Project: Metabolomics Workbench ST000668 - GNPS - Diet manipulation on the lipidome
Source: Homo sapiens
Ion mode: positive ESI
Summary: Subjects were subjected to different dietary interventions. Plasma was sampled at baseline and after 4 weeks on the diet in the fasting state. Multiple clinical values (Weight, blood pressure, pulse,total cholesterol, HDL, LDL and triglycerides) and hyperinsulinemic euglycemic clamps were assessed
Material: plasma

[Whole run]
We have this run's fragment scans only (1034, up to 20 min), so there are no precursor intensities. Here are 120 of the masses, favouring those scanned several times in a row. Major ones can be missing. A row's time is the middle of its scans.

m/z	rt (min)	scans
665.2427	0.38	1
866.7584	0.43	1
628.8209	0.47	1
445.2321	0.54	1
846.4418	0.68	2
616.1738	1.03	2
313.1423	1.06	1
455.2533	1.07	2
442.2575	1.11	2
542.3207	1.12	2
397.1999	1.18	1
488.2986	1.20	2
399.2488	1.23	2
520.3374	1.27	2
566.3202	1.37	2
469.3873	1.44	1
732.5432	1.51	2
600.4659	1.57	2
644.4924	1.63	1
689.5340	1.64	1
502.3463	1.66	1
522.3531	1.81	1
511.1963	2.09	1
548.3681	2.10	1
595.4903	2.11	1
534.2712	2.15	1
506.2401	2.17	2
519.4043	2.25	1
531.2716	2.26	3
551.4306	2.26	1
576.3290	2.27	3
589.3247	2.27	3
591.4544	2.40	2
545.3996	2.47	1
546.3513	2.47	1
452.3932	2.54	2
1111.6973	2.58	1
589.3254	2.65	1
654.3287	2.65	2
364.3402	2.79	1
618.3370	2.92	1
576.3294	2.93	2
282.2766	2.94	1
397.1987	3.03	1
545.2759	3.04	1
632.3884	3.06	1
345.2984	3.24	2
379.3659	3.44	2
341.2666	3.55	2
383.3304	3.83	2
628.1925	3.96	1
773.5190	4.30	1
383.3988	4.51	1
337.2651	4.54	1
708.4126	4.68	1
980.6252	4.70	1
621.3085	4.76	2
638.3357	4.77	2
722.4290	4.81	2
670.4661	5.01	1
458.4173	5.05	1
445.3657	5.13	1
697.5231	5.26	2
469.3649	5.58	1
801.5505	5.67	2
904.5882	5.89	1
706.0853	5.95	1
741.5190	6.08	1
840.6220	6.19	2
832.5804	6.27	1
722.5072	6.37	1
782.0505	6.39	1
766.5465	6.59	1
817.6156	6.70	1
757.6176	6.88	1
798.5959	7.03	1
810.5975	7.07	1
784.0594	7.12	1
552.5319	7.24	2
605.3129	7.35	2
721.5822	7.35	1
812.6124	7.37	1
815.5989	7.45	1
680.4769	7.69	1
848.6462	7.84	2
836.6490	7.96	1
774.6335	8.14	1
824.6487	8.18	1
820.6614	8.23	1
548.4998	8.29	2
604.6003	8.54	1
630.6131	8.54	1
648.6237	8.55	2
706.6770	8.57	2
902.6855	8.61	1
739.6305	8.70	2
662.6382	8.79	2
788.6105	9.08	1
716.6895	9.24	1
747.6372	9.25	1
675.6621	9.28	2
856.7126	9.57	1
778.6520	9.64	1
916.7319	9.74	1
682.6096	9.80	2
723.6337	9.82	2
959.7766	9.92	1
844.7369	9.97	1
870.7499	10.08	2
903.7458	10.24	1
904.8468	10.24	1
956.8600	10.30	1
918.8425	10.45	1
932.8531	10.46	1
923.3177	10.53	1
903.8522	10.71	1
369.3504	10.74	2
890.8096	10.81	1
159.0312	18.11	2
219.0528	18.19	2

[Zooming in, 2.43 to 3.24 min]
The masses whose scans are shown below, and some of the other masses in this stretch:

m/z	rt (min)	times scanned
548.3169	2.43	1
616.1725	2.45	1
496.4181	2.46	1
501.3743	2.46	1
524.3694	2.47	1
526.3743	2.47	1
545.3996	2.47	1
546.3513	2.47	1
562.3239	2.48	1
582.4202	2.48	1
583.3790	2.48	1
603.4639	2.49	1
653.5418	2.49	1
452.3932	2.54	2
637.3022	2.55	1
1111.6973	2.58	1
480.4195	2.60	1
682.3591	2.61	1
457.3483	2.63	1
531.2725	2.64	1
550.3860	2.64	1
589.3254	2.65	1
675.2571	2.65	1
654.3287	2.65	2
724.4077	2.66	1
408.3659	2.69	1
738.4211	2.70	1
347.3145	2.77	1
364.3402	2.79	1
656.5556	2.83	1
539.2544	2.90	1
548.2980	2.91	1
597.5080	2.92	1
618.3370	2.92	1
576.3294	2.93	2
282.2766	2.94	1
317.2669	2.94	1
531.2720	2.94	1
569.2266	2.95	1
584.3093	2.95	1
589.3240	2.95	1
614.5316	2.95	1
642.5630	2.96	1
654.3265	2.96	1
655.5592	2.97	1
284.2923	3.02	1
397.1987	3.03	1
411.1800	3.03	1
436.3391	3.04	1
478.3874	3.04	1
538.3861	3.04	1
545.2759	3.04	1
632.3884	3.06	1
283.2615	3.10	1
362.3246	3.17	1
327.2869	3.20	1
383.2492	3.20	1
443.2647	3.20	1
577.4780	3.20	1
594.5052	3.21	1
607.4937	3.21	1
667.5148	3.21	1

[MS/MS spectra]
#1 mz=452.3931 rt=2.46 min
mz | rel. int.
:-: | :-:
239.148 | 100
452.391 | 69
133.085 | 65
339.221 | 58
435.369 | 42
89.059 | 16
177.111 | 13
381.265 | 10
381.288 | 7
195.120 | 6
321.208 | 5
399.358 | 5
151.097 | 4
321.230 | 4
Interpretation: Tentatively CCCCCCCCCCCCCCOCCOCCOCCOCCOCCO or a related isomer (C24H50O6, [M+NH4]+). (p = 0.50). Class: Organooxygen compounds.
Peak formulas, by exact mass:
151.097 C6H15O4+
239.148 C10H23O6+
435.369 C24H51O6+ (loss of NH3)
452.391 precursor
Ranked candidates for C24H50O6 [M+NH4]+:
0.43 CCCCCCCCCCCCCCOCCOCCOCCOCCOCCO
0.05 CCCCCCCCCCCCC(C)OCCOCCOCCOCCOCCO (in silico)
0.52 not listed

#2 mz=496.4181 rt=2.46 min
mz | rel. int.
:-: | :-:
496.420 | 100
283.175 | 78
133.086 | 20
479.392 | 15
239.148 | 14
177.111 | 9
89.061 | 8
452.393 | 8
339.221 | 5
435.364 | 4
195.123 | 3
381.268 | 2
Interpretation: Likely formula C26H54O7 ([M+NH4]+, ion C26H58NO7+). (p = 0.98). Class: Organooxygen compounds.
Peak formulas, by exact mass:
239.148 C10H23O6+
283.175 C12H27O7+
435.364 C24H51O6+ (loss of C2H7NO)
479.392 C26H55O7+ (loss of NH3)
496.420 precursor

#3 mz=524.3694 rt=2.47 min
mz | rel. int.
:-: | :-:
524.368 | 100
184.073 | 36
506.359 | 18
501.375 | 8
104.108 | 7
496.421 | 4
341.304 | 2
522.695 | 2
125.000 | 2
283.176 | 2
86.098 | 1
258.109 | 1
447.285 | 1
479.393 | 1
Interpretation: Lipid: LPC 18:0 (C26H54NO7P, [M+H]+).
Peak formulas, by exact mass:
104.108 C5H14NO+
125.000 C2H6O4P+
184.073 C5H15NO4P+
341.304 C21H41O3+
506.359 C26H53NO6P+ (loss of H2O)
524.368 precursor

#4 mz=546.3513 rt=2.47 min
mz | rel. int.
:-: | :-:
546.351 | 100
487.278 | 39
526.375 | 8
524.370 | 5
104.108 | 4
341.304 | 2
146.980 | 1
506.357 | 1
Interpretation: Comes out with scan 3, and the two masses fit one molecule, C26H54NO7P, as [M+H]+ there and [M+Na]+ here. Tentative: LPC 18:0 (C26H54NO7P, [M+Na]+). Compound class: lysophosphatidylcholine.
Peak formulas, by exact mass:
104.108 C5H14NO+
146.980 C2H5NaO4P+
341.304 C21H41O3+
487.278 C23H45NaO7P+ (loss of C3H9N)
546.351 precursor

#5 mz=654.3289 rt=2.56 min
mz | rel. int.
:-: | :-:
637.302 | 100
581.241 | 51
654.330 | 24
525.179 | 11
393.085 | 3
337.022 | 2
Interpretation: Tentatively CC(C)(C)c1ccc(OP2(=O)OCC3(CO2)COP(=O)(Oc2ccc(C(C)(C)C)cc2C(C)(C)C)OC3)c(C(C)(C)C)c1 (C33H50O8P2, [M+NH4]+). (p = 0.63).
Peak formulas, by exact mass:
525.179 C25H35O8P2+
581.241 C29H43O8P2+ (loss of C4H11N)
637.302 C33H51O8P2+ (loss of NH3)
654.330 precursor
Ranked candidates for C33H50O8P2 [M+NH4]+:
0.63 CC(C)(C)c1ccc(OP2(=O)OCC3(CO2)COP(=O)(Oc2ccc(C(C)(C)C)cc2C(C)(C)C)OC3)c(C(C)(C)C)c1
0.37 not listed

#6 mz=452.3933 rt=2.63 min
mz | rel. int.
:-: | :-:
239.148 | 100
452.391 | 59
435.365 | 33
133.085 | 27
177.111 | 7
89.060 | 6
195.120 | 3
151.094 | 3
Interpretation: Likely formula C24H50O6 ([M+NH4]+, ion C24H54NO6+). (p = 0.98). Class: Organooxygen compounds.
Peak formulas, by exact mass:
239.148 C10H23O6+
435.365 C24H51O6+ (loss of NH3)
452.391 precursor
Ranked candidates for C24H50O6 [M+NH4]+:
0.43 CCCCCCCCCCCCCCOCCOCCOCCOCCOCCO
0.05 CCCCCCCCCCCCC(C)OCCOCCOCCOCCOCCO (in silico)
0.52 not listed

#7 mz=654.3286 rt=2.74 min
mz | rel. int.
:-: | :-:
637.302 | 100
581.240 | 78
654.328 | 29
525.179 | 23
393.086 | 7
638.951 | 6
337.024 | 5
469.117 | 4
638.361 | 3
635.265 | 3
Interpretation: Tentatively CC(C)(C)c1ccc(OP2(=O)OCC3(CO2)COP(=O)(Oc2ccc(C(C)(C)C)cc2C(C)(C)C)OC3)c(C(C)(C)C)c1 (C33H50O8P2, [M+NH4]+). (p = 0.63).
Peak formulas, by exact mass:
393.086 C15H23O8P2+
525.179 C25H35O8P2+
581.240 C29H43O8P2+ (loss of C4H11N)
637.302 C33H51O8P2+ (loss of NH3)
654.328 precursor
Ranked candidates for C33H50O8P2 [M+NH4]+:
0.63 CC(C)(C)c1ccc(OP2(=O)OCC3(CO2)COP(=O)(Oc2ccc(C(C)(C)C)cc2C(C)(C)C)OC3)c(C(C)(C)C)c1
0.37 not listed

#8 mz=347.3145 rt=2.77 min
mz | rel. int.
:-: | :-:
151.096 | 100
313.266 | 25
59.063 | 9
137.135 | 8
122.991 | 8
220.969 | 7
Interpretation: Best ion formula, uncertain: C20H43O4+. (p = 0.61).
Peak formulas, by exact mass:
151.096 C6H15O4+
Ranked candidates for C20H42O4 [M+H]+:
0.43 2-[2-(2-tetradecoxyethoxy)ethoxy]ethanol, CCCCCCCCCCCCCCOCCOCCOCCO
0.05 2-[2-(2-tetradecan-2-yloxyethoxy)ethoxy]ethanol, CCCCCCCCCCCCC(C)OCCOCCOCCO
0.52 not listed

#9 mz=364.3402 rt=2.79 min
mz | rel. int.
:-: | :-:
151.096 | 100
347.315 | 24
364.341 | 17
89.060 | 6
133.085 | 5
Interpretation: Likely 2-[2-(2-tetradecoxyethoxy)ethoxy]ethanol, CCCCCCCCCCCCCCOCCOCCOCCO or a close isomer (C20H42O4, [M+NH4]+). (p = 0.72). Class: Organooxygen compounds.
Peak formulas, by exact mass:
151.096 C6H15O4+
347.315 C20H43O4+ (loss of NH3)
364.341 precursor

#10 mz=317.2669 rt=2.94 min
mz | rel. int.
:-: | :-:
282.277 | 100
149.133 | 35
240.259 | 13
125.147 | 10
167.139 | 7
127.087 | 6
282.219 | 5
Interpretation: Best ion formula, uncertain: C18H37O4+. Possibly formed in the source. Much of the strong signal is not assigned to this ion.

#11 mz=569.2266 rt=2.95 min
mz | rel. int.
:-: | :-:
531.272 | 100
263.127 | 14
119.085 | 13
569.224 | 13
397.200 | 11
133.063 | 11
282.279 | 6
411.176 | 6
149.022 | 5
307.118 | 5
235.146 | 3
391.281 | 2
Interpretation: Best ion formula, uncertain: C33H38KO6+. Another ion of the same compound would help confirm this. Much of the strong signal is not assigned to this ion.

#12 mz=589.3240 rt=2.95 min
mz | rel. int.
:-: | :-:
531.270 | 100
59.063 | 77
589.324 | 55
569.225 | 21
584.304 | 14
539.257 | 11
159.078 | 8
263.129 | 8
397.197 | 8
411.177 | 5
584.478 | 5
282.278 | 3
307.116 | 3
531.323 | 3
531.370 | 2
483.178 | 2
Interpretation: Best ion formula, uncertain: C35H45N2O6+. Another ion of the same compound would help confirm this.

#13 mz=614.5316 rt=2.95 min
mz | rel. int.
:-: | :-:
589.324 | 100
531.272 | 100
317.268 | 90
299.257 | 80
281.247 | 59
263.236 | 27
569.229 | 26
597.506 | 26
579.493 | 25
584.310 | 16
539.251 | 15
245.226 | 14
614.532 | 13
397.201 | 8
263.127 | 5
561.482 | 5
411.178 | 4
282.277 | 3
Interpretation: Best ion formula, uncertain: C36H72NO6+. (p = 0.70).
Peak formulas, by exact mass:
245.226 C18H29+
263.236 C18H31O+
281.247 C18H33O2+
299.257 C18H35O3+
317.268 C18H37O4+
561.482 C36H65O4+ (loss of 2 H2O + NH3)
579.493 C36H67O5+ (loss of H2O + NH3)
597.506 C36H69O6+ (loss of NH3)
614.532 precursor

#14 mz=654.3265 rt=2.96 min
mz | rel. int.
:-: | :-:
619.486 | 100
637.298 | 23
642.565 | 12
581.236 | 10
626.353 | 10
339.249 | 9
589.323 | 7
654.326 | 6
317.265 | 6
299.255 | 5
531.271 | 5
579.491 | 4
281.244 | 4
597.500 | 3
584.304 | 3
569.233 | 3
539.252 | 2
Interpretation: Best ion formula, uncertain: C33H54NO8P2+. This scan alone may not settle the call. Much of the strong signal is not assigned to this ion.

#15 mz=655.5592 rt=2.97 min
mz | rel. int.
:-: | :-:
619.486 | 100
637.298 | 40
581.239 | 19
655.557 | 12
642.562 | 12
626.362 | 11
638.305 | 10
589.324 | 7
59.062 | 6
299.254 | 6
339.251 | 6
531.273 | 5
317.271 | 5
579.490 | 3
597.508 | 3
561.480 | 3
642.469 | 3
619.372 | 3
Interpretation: Best ion formula, uncertain: C38H75N2O6+. Another ion of the same compound would help confirm this. Much of the strong signal is not assigned to this ion.

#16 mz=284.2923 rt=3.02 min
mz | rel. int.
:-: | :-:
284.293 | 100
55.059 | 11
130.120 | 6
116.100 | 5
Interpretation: Best ion formula, uncertain: C18H38NO+.

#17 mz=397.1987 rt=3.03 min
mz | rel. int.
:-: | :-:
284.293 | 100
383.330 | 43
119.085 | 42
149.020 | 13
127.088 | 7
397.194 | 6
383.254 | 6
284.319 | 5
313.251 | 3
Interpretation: Ion formula C24H29O5+; adduct and structure open. This scan alone may not settle the call. Much of the strong signal is not assigned to this ion.

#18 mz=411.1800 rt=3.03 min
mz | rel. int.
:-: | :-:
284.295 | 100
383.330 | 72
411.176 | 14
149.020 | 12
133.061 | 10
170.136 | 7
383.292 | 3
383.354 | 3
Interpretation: Best ion formula, uncertain: C24H27O6+. This scan alone may not settle the call. Much of the strong signal is not assigned to this ion.

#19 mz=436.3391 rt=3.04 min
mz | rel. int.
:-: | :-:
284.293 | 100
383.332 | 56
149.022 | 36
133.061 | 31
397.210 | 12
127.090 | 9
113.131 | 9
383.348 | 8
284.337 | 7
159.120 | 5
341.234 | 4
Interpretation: Best ion formula, uncertain: C26H46NO4+. (p = 0.84). Class: Benzene and substituted derivatives. This scan alone may not settle the call.
Peak formulas, by exact mass:
113.131 C8H17+
149.022 C8H5O3+
284.293 C18H38NO+

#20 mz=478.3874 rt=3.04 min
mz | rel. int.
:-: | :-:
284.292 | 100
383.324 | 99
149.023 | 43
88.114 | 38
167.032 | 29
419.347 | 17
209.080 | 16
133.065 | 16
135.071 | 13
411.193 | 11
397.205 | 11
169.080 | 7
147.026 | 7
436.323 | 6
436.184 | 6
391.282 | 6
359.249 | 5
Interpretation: Best ion formula, uncertain: C29H52NO4+. (p = 0.74).
Peak formulas, by exact mass:
133.065 C9H9O+
149.023 C8H5O3+
167.032 C8H7O4+
209.080 C11H13O4+
284.292 C18H38NO+
391.282 C24H39O4+ (loss of C5H13N)
419.347 C27H47O3+ (loss of C2H5NO)

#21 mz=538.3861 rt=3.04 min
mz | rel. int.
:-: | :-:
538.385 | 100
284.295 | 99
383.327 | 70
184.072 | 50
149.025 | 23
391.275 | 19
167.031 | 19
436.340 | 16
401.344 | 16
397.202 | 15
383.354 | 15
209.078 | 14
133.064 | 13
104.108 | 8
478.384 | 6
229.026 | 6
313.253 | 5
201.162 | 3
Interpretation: Likely formula C27H56NO7P ([M+H]+, ion C27H57NO7P+). (p = 0.87). Class: Glycerophospholipids. This scan alone may not settle the call.
Peak formulas, by exact mass:
133.064 C9H9O+
184.072 C5H15NO4P+
284.295 C18H38NO+
383.354 C24H47O3+
436.340 C26H46NO4+
538.385 precursor

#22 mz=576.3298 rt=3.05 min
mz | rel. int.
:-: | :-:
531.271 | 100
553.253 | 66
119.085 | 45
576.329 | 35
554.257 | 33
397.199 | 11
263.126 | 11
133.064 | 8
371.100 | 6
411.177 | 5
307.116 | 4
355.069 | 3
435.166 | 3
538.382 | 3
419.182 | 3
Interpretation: Mass differences fit C2H7N to 531.271. By mass alone: 119.085 C9H11+. Formula: undetermined. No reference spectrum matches.

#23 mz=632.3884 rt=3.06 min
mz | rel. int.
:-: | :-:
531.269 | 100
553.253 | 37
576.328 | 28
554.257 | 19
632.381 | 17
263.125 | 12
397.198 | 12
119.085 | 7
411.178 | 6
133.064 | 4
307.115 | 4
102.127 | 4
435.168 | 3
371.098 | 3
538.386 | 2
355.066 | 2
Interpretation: Mass differences fit C4H8 to 576.328. By mass alone: 119.085 C9H11+. Formula: undetermined. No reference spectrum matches.

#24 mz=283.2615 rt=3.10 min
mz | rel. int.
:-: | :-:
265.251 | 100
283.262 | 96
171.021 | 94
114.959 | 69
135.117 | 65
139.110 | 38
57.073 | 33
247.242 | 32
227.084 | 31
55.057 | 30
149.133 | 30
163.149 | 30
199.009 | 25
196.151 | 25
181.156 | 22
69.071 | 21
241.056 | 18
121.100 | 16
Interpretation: Likely formula C18H34O2 ([M+H]+, ion C18H35O2+).

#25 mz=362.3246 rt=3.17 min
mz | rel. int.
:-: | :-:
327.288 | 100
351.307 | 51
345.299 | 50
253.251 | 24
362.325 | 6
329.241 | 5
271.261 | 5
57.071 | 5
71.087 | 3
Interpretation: Probably MG 17:0, C20H40O4, as [M+NH4]+. (p = 0.81).
Peak formulas, by exact mass:
253.251 C17H33O+
271.261 C17H35O2+ (loss of C3H9NO2)
327.288 C20H39O3+ (loss of H2O + NH3)
345.299 C20H41O4+ (loss of NH3)
362.325 precursor

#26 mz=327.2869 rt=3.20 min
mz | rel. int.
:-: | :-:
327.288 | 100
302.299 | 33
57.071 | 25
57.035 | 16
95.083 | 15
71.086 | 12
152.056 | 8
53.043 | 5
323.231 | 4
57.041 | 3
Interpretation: Best ion formula, uncertain: C20H39O3+. This scan alone may not settle the call.

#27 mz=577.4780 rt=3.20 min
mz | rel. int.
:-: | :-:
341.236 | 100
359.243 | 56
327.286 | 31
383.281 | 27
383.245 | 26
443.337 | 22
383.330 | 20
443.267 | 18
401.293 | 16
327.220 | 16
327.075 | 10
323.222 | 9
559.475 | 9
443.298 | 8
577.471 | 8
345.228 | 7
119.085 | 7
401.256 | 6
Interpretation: Best ion formula, uncertain: C36H65O5+. This scan alone may not settle the call. Much of the strong signal is not assigned to this ion.

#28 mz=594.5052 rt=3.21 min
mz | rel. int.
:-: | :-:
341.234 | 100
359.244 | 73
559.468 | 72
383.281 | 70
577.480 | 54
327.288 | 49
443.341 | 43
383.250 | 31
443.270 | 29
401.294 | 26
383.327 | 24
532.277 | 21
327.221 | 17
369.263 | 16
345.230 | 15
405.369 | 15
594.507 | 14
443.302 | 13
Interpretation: Best ion formula, uncertain: C36H68NO5+.

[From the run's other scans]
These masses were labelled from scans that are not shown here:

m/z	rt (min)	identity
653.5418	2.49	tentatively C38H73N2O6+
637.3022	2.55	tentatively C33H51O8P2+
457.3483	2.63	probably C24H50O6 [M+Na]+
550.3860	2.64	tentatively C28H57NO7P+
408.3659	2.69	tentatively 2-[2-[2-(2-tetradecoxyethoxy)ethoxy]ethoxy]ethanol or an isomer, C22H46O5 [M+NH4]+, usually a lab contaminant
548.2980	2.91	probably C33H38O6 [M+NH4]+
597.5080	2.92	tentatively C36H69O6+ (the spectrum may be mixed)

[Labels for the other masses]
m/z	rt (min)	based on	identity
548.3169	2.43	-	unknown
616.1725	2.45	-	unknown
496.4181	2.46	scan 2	probably C26H54O7 [M+NH4]+
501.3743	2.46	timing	probably [M+Na]+ of the molecule that gives 496.4181 (C26H54O7)
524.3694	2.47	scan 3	LPC 18:0, C26H54NO7P [M+H]+
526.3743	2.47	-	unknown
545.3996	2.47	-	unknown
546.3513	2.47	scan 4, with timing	probably [M+Na]+ of the molecule that gives 524.3694 (LPC 18:0)
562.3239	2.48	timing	probably [M+K]+ of the molecule that gives 524.3694 (LPC 18:0)
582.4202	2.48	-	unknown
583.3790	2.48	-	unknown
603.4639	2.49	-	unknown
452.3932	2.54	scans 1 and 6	tentatively CCCCCCCCCCCCCCOCCOCCOCCOCCOCCO or an isomer, C24H50O6 [M+NH4]+, usually a lab contaminant
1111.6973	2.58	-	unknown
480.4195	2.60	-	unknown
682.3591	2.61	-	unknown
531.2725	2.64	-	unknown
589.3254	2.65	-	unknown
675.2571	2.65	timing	probably [M+K]+ of the molecule that gives 654.3287 (C33H50O8P2), usually a lab contaminant
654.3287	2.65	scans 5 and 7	tentatively CC(C)(C)c1ccc(OP2(=O)OCC3(CO2)COP(=O)(Oc2ccc(C(C)(C)C)cc2C(C)(C)C)OC3)c(C(C)(C)C)c1, C33H50O8P2 [M+NH4]+, usually a lab contaminant
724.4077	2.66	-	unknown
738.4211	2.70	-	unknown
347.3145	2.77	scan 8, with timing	probably [M+H]+ of the molecule that gives 364.3402 (likely 2-[2-(2-tetradecoxyethoxy)ethoxy]ethanol or an isomer), usually a lab contaminant
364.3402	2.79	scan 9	likely 2-[2-(2-tetradecoxyethoxy)ethoxy]ethanol or an isomer, C20H42O4 [M+NH4]+, usually a lab contaminant
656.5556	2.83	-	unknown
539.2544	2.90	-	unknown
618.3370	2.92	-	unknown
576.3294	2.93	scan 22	unknown
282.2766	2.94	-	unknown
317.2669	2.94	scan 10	tentatively C18H37O4+ (the spectrum may be mixed)
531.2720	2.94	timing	probably [M+H]+ of the molecule that gives 548.2980 (C33H38O6)
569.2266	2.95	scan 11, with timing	probably [M+K]+ of the molecule that gives 548.2980 (C33H38O6)
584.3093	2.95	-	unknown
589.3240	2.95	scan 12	tentatively C35H45N2O6+
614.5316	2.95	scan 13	tentatively C36H72NO6+
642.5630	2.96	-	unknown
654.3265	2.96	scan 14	tentatively C33H54NO8P2+ (the spectrum may be mixed)
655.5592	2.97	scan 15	tentatively C38H75N2O6+ (the spectrum may be mixed)
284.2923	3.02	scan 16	tentatively C18H38NO+
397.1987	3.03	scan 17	probably C24H29O5+ (the spectrum may be mixed)
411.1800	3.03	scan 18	tentatively C24H27O6+ (the spectrum may be mixed)
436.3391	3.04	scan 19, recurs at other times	tentatively C26H46NO4+ (perhaps background, or a peak's tail)
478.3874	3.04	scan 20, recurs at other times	tentatively C29H52NO4+ (perhaps background, or a peak's tail)
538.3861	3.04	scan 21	probably C27H56NO7P [M+H]+
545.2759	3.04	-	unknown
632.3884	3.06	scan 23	unknown
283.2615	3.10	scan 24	probably C18H34O2 [M+H]+
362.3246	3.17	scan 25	likely MG 17:0, C20H40O4 [M+NH4]+
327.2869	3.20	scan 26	tentatively C20H39O3+
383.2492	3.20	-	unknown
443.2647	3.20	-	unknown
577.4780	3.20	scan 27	tentatively C36H65O5+ (the spectrum may be mixed)
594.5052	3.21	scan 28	tentatively C36H68NO5+
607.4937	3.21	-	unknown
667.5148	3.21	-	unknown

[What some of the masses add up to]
- At 2.46 min, 2 masses probably come from one molecule, C26H54O7: 496.4181 [M+NH4]+ and 501.3743 [M+Na]+.
- At 2.47 min, 3 masses probably come from one molecule, LPC 18:0 (C26H54NO7P): 524.3694 [M+H]+, 546.3513 [M+Na]+ and 562.3239 [M+K]+.
- At 2.65 min, 2 masses probably come from one molecule, tentatively CC(C)(C)c1ccc(OP2(=O)OCC3(CO2)COP(=O)(Oc2ccc(C(C)(C)C)cc2C(C)(C)C)OC3)c(C(C)(C)C)c1 (C33H50O8P2), usually a lab contaminant: 654.3287 [M+NH4]+ and 675.2571 [M+K]+.
- At 2.79 min, 2 masses probably come from one molecule, likely 2-[2-(2-tetradecoxyethoxy)ethoxy]ethanol or an isomer (C20H42O4), usually a lab contaminant: 364.3402 [M+NH4]+ and 347.3145 [M+H]+.
- At 2.91 min, 3 masses probably come from one molecule, C33H38O6: 548.2980 [M+NH4]+, 531.2720 [M+H]+ and 569.2266 [M+K]+.